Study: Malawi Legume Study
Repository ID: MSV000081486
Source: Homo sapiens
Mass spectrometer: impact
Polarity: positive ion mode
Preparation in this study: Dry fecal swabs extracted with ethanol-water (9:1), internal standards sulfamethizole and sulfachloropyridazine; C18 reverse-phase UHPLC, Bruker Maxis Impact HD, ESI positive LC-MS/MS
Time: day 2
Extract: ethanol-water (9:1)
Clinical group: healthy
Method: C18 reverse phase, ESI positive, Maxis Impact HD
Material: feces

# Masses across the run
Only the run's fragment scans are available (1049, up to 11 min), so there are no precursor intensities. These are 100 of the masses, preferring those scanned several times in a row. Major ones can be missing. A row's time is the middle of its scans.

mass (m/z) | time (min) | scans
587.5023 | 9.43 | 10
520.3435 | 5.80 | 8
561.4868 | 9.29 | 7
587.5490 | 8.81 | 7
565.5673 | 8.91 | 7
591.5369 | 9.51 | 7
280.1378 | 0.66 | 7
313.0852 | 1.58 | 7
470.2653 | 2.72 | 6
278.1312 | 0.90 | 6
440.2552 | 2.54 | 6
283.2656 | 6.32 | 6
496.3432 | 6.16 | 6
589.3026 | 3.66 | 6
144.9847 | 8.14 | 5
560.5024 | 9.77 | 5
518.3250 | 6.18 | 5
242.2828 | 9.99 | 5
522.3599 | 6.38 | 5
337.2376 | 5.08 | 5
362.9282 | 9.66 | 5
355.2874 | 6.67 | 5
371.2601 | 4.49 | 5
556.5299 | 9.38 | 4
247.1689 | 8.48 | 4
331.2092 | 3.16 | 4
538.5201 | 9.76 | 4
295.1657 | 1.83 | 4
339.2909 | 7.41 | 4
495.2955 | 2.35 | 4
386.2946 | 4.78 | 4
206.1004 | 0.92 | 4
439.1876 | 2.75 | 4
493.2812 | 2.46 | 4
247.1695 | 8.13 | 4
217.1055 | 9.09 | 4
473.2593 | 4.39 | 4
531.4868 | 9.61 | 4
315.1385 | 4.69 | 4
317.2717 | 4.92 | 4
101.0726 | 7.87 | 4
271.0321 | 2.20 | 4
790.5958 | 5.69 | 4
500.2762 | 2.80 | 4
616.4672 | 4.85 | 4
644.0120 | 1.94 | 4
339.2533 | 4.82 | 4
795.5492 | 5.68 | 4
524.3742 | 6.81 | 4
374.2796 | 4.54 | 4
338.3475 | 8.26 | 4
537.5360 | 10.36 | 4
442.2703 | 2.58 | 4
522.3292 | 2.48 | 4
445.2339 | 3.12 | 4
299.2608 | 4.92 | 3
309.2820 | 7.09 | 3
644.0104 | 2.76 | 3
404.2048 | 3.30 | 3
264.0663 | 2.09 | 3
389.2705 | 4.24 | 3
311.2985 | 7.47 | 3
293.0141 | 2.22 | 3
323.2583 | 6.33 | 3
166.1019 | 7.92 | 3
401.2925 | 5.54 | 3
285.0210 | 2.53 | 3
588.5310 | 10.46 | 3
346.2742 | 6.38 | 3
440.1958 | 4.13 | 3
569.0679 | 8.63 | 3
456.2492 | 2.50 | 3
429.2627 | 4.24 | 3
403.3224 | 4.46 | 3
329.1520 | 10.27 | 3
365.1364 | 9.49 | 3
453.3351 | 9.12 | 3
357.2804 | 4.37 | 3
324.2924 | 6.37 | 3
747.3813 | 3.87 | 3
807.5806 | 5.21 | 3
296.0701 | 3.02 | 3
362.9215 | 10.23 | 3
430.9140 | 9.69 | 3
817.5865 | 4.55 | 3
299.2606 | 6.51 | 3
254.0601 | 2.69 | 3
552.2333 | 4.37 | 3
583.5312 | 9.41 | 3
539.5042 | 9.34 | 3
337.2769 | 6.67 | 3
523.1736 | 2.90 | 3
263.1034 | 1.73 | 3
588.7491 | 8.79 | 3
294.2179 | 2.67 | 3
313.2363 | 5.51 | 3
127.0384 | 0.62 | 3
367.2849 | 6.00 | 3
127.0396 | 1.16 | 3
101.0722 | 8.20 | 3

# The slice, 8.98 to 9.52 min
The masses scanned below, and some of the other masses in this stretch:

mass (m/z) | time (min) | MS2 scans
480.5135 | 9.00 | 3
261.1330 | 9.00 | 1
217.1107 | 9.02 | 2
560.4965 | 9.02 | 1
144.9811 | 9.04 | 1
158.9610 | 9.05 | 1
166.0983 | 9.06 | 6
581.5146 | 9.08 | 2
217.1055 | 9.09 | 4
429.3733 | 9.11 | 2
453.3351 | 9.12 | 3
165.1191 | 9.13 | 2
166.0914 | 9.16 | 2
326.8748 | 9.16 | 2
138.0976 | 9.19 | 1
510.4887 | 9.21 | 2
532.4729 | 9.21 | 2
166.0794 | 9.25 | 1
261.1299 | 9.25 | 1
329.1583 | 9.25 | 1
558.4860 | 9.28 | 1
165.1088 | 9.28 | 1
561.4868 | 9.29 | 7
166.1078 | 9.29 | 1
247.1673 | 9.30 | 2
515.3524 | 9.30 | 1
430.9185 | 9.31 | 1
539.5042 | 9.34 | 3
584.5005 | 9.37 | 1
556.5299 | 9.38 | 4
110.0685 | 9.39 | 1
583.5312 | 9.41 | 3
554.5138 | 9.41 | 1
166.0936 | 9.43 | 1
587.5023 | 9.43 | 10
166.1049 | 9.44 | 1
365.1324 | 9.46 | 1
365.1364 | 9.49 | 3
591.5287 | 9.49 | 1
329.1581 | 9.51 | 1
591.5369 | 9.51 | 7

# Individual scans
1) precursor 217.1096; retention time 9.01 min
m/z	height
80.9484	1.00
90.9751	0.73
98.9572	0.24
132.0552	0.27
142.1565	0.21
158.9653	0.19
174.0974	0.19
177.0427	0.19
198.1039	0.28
Reads as inorganic or metal-containing ion. A better scan would help confirm this. (p = 0.78)

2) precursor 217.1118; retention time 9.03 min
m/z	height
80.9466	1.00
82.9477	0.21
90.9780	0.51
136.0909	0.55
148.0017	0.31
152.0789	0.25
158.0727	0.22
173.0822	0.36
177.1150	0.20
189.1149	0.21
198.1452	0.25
Reads as inorganic or metal-containing ion. A better scan would help confirm this. (p = 0.72)

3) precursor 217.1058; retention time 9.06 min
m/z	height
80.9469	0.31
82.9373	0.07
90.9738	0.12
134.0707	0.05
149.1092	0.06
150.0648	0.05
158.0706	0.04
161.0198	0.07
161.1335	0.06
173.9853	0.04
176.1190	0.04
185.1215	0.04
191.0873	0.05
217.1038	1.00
Reads as inorganic or metal-containing ion. A better scan would help confirm this. (p = 0.78)

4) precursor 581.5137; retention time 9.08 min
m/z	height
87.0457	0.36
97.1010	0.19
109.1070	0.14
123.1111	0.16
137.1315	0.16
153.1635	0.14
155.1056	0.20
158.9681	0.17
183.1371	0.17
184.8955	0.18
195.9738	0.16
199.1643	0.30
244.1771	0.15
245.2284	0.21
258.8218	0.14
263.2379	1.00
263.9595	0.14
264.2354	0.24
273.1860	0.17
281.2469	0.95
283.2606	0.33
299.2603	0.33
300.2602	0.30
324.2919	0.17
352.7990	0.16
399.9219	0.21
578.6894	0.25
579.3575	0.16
Composition C36H69O5+; not identified further. A better scan would help confirm this.

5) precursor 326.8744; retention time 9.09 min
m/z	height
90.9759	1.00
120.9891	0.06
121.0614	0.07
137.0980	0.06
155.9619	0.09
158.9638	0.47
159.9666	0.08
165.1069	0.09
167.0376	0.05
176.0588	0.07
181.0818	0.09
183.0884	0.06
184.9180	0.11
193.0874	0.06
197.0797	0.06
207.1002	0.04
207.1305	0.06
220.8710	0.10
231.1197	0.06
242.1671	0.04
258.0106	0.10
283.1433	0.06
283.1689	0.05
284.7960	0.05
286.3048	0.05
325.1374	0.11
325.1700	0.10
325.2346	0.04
Reads as inorganic or metal-containing ion. A better scan would help confirm this. (p = 0.77)

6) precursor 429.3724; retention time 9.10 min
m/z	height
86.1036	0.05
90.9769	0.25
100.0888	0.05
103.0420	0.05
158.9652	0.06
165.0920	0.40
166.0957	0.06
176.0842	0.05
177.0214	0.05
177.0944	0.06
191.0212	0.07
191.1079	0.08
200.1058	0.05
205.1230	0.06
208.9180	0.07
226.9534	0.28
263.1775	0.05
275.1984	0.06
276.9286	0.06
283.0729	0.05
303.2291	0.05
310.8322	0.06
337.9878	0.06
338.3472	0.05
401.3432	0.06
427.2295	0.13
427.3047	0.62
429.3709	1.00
Composition C29H49O2+; not identified further. A better scan would help confirm this.

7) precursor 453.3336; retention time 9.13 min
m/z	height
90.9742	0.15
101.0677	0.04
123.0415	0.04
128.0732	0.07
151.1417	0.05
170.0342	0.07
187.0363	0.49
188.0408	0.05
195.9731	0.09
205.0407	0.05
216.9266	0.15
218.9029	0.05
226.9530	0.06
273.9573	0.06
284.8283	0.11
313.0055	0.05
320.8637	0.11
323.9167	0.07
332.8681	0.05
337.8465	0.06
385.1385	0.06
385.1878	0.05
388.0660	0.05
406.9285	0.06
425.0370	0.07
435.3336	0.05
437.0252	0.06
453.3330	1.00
Best ion formula, uncertain: C28H46NaO3+. A better scan would help confirm this.

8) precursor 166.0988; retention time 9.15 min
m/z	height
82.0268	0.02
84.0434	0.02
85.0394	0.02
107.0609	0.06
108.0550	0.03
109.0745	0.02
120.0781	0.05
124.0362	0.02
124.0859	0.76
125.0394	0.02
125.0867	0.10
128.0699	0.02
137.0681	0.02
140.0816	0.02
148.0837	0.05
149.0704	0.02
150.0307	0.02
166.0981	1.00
C8H12N3O+; most likely C8H11N3O as [M+H]+. No structure assigned. (p = 0.82).
Fragment ions:
166.0981 C8H12N3O+ (precursor)
124.0859 C6H10N3+ (C2H2O lost)
108.0550 C5H6N3+ (C3H6O lost)
107.0609 C6H7N2+ (C2H5NO lost)
Possible structures for C8H11N3O [M+H]+ (probability):
N-(2,4-diaminophenyl)acetamide, CC(=O)Nc1ccc(N)cc1N: 6%
CC(=O)Nc1ccc(C)c(N)n1 (in silico): 5%
CC(=O)Nc1nc(N)ccc1C (in silico): 4%
CC(=O)Nc1cc(C)cc(N)n1 (in silico): 4%
not listed: 81%

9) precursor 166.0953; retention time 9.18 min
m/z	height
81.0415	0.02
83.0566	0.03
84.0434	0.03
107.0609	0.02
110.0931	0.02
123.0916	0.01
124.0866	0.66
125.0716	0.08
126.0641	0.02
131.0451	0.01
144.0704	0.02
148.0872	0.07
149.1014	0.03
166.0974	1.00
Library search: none. Tentative formulas, best first: C6H13N3NaO+ 0.38.

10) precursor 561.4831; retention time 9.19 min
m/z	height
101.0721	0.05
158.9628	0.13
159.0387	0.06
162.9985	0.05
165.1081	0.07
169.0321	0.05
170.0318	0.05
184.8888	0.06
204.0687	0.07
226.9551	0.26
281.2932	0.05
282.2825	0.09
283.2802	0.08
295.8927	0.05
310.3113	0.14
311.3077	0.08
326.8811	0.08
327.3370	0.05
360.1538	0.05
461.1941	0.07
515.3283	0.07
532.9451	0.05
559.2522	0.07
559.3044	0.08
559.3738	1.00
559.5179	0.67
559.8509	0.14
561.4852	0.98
Best ion formula, uncertain: C34H66NaO4+. This ion alone may not settle the call. Some main peaks are unassigned, so the spectrum may be mixed.

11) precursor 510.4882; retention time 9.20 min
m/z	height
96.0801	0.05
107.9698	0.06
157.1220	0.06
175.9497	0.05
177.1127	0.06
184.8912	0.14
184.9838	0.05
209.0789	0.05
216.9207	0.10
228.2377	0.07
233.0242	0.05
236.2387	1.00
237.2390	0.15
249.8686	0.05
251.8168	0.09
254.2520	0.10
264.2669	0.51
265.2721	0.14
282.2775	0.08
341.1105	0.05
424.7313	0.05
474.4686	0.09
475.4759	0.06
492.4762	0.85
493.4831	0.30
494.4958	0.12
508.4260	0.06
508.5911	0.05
Level 3: Cer 32:1;O2 | C32H63NO3 | [M+H]+.
Fragment ions:
492.4762 C32H62NO2+ (H2O lost)
474.4686 C32H60NO+ (2 H2O lost)
282.2775 C18H36NO+
264.2669 C18H34N+
236.2387 C16H30N+
157.1220 C9H17O2+
96.0801 C6H10N+

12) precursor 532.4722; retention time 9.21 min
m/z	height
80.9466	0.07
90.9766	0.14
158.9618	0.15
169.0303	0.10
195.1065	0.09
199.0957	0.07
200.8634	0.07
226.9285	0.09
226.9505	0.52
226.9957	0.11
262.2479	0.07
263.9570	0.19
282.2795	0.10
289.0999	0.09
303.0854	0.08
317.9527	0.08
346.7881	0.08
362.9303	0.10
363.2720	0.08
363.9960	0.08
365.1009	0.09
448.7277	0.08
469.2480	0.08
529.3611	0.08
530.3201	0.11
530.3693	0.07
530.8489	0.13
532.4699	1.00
Elutes with scan 11, and together they fit one molecule, C32H63NO3, as [M+H]+ there and [M+Na]+ here. So this ion is probably C32H63NNaO3+.

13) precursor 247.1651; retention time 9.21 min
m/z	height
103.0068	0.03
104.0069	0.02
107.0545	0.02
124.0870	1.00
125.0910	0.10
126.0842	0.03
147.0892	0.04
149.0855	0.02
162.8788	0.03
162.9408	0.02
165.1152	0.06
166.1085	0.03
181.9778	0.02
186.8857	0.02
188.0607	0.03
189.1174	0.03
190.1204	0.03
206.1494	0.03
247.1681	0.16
The ion at 124.0870 would be the monomer if this is a proton-bound dimer. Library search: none. Tentative formulas, best first: C11H23N2O4+ 0.16.

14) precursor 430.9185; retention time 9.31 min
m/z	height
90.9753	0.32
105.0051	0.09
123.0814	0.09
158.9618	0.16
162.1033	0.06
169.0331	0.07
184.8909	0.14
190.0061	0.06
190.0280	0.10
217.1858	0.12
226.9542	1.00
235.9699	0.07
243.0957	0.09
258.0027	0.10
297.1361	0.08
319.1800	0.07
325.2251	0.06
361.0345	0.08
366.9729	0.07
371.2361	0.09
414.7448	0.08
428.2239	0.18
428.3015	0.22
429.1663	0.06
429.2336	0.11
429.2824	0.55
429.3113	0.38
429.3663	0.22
Reads as inorganic or metal-containing ion. A better scan would help confirm this. (p = 0.62)

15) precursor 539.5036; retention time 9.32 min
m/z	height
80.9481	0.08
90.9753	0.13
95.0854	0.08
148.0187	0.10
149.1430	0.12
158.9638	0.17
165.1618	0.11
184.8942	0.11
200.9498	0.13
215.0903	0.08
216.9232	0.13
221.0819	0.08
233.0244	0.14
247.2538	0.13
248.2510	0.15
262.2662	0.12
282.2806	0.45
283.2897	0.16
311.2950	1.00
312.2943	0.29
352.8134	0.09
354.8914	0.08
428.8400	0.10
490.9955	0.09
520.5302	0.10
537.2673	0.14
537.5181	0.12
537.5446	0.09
Composition C34H67O4+; not identified further. A better scan would help confirm this. Some main peaks are unassigned, so the spectrum may be mixed.

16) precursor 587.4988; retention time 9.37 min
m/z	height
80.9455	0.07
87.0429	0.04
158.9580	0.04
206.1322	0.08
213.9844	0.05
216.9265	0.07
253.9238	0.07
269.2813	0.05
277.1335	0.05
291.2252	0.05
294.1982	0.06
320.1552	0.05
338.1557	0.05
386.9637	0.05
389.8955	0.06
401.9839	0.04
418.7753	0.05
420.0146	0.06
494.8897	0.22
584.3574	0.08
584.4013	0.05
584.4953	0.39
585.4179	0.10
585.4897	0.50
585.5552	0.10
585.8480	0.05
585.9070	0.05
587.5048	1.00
Best ion formula, uncertain: C36H68NaO4+. A better scan would help confirm this.

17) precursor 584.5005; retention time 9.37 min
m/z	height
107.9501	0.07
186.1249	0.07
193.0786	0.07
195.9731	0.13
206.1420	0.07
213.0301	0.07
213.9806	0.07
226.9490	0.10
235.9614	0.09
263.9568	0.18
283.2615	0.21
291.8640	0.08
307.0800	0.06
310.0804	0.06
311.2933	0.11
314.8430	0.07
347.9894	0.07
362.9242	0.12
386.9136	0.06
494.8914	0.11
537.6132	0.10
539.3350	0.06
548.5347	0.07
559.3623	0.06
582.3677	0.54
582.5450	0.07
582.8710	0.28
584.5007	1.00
Composition C36H67NNaO3+; not identified further. This ion alone may not settle the call.

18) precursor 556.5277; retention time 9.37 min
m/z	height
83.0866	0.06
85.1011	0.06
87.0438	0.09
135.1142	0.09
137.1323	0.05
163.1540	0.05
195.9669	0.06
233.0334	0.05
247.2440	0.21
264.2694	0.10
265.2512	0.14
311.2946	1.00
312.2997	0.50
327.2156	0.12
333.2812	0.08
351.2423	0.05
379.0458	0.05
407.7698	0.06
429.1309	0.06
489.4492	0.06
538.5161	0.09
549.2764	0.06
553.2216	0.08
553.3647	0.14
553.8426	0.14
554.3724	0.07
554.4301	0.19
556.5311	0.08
A weak lead: Cer 34:0;O3, C34H69NO4, [M+H]+. A better scan would help confirm this. (p = 0.61).
Fragment ions:
556.5311 C34H70NO4+ (precursor)
538.5161 C34H68NO3+ (H2O lost)
311.2946 C20H39O2+
265.2512 C18H33O+
264.2694 C18H34N+
247.2440 C18H31+
137.1323 C10H17+
87.0438 C4H7O2+
85.1011 C6H13+
83.0866 C6H11+

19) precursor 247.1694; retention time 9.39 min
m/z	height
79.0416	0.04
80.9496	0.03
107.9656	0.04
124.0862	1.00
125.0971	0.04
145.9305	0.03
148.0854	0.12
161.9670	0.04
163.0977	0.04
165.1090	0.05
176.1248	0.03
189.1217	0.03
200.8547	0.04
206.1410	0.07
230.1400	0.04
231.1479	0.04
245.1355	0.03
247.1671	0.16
Best ion formula, uncertain: C12H19N6+. A better scan would help confirm this. (p = 0.86).
Fragment ions:
247.1671 C12H19N6+ (precursor)
230.1400 C12H16N5+ (NH3 lost)
206.1410 C10H16N5+ (C2H3N lost)
163.0977 C8H11N4+ (C4H8N2 lost)
148.0854 C8H10N3+ (C4H9N3 lost)
124.0862 C6H10N3+

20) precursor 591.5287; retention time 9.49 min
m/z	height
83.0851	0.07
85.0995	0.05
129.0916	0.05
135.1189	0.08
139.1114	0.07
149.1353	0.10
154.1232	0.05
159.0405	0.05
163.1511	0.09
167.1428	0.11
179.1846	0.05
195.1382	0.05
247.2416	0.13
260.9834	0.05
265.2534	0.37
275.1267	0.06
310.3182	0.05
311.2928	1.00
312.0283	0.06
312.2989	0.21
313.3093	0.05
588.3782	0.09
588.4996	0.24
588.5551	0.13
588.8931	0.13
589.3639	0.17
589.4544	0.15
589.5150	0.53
Best ion formula, uncertain: C36H70NaO4+. The selected precursor is its M+2 isotope peak. (p = 0.53)

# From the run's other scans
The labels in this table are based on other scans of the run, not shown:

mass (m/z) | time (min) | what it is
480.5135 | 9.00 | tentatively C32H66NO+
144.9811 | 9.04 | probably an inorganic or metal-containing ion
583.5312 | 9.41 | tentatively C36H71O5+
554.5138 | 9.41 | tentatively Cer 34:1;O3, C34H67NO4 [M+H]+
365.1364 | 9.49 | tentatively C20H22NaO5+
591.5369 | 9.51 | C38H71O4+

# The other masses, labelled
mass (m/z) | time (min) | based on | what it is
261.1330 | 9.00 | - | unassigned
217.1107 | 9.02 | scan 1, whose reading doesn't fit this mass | unassigned
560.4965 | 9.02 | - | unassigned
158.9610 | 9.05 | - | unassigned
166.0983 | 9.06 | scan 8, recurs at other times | probably C8H11N3O [M+H]+ (perhaps background, or a peak's tail)
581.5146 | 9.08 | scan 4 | probably C36H69O5+
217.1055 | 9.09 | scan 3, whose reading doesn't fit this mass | unassigned
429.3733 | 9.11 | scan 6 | probably C29H49O2+
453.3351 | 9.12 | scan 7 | tentatively C28H46NaO3+
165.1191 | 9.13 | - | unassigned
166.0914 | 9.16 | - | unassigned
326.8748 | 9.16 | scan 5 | probably an inorganic or metal-containing ion
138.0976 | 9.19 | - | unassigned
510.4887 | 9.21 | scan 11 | Cer 32:1;O2, C32H63NO3 [M+H]+
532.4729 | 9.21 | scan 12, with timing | probably [M+Na]+ of the molecule that gives 510.4887 (Cer 32:1;O2)
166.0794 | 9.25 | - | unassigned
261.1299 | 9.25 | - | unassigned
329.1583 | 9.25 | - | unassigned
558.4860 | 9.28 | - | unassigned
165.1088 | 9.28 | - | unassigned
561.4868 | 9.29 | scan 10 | tentatively C34H66NaO4+ (the spectrum may be mixed)
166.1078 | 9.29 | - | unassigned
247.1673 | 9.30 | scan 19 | tentatively C12H19N6+
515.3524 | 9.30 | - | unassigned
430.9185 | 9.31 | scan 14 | probably an inorganic or metal-containing ion
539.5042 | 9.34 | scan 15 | probably C34H67O4+ (the spectrum may be mixed)
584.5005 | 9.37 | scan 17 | probably C36H67NNaO3+
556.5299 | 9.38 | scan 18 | tentatively Cer 34:0;O3, C34H69NO4 [M+H]+
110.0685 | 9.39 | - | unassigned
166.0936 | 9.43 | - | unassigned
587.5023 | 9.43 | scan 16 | tentatively C36H68NaO4+
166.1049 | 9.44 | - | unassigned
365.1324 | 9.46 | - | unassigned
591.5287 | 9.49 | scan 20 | perhaps an isotope peak of C36H70NaO4+
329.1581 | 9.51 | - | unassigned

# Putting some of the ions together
- At 9.21 min, 2 masses probably come from one molecule, Cer 32:1;O2 (C32H63NO3): 510.4887 [M+H]+ and 532.4729 [M+Na]+.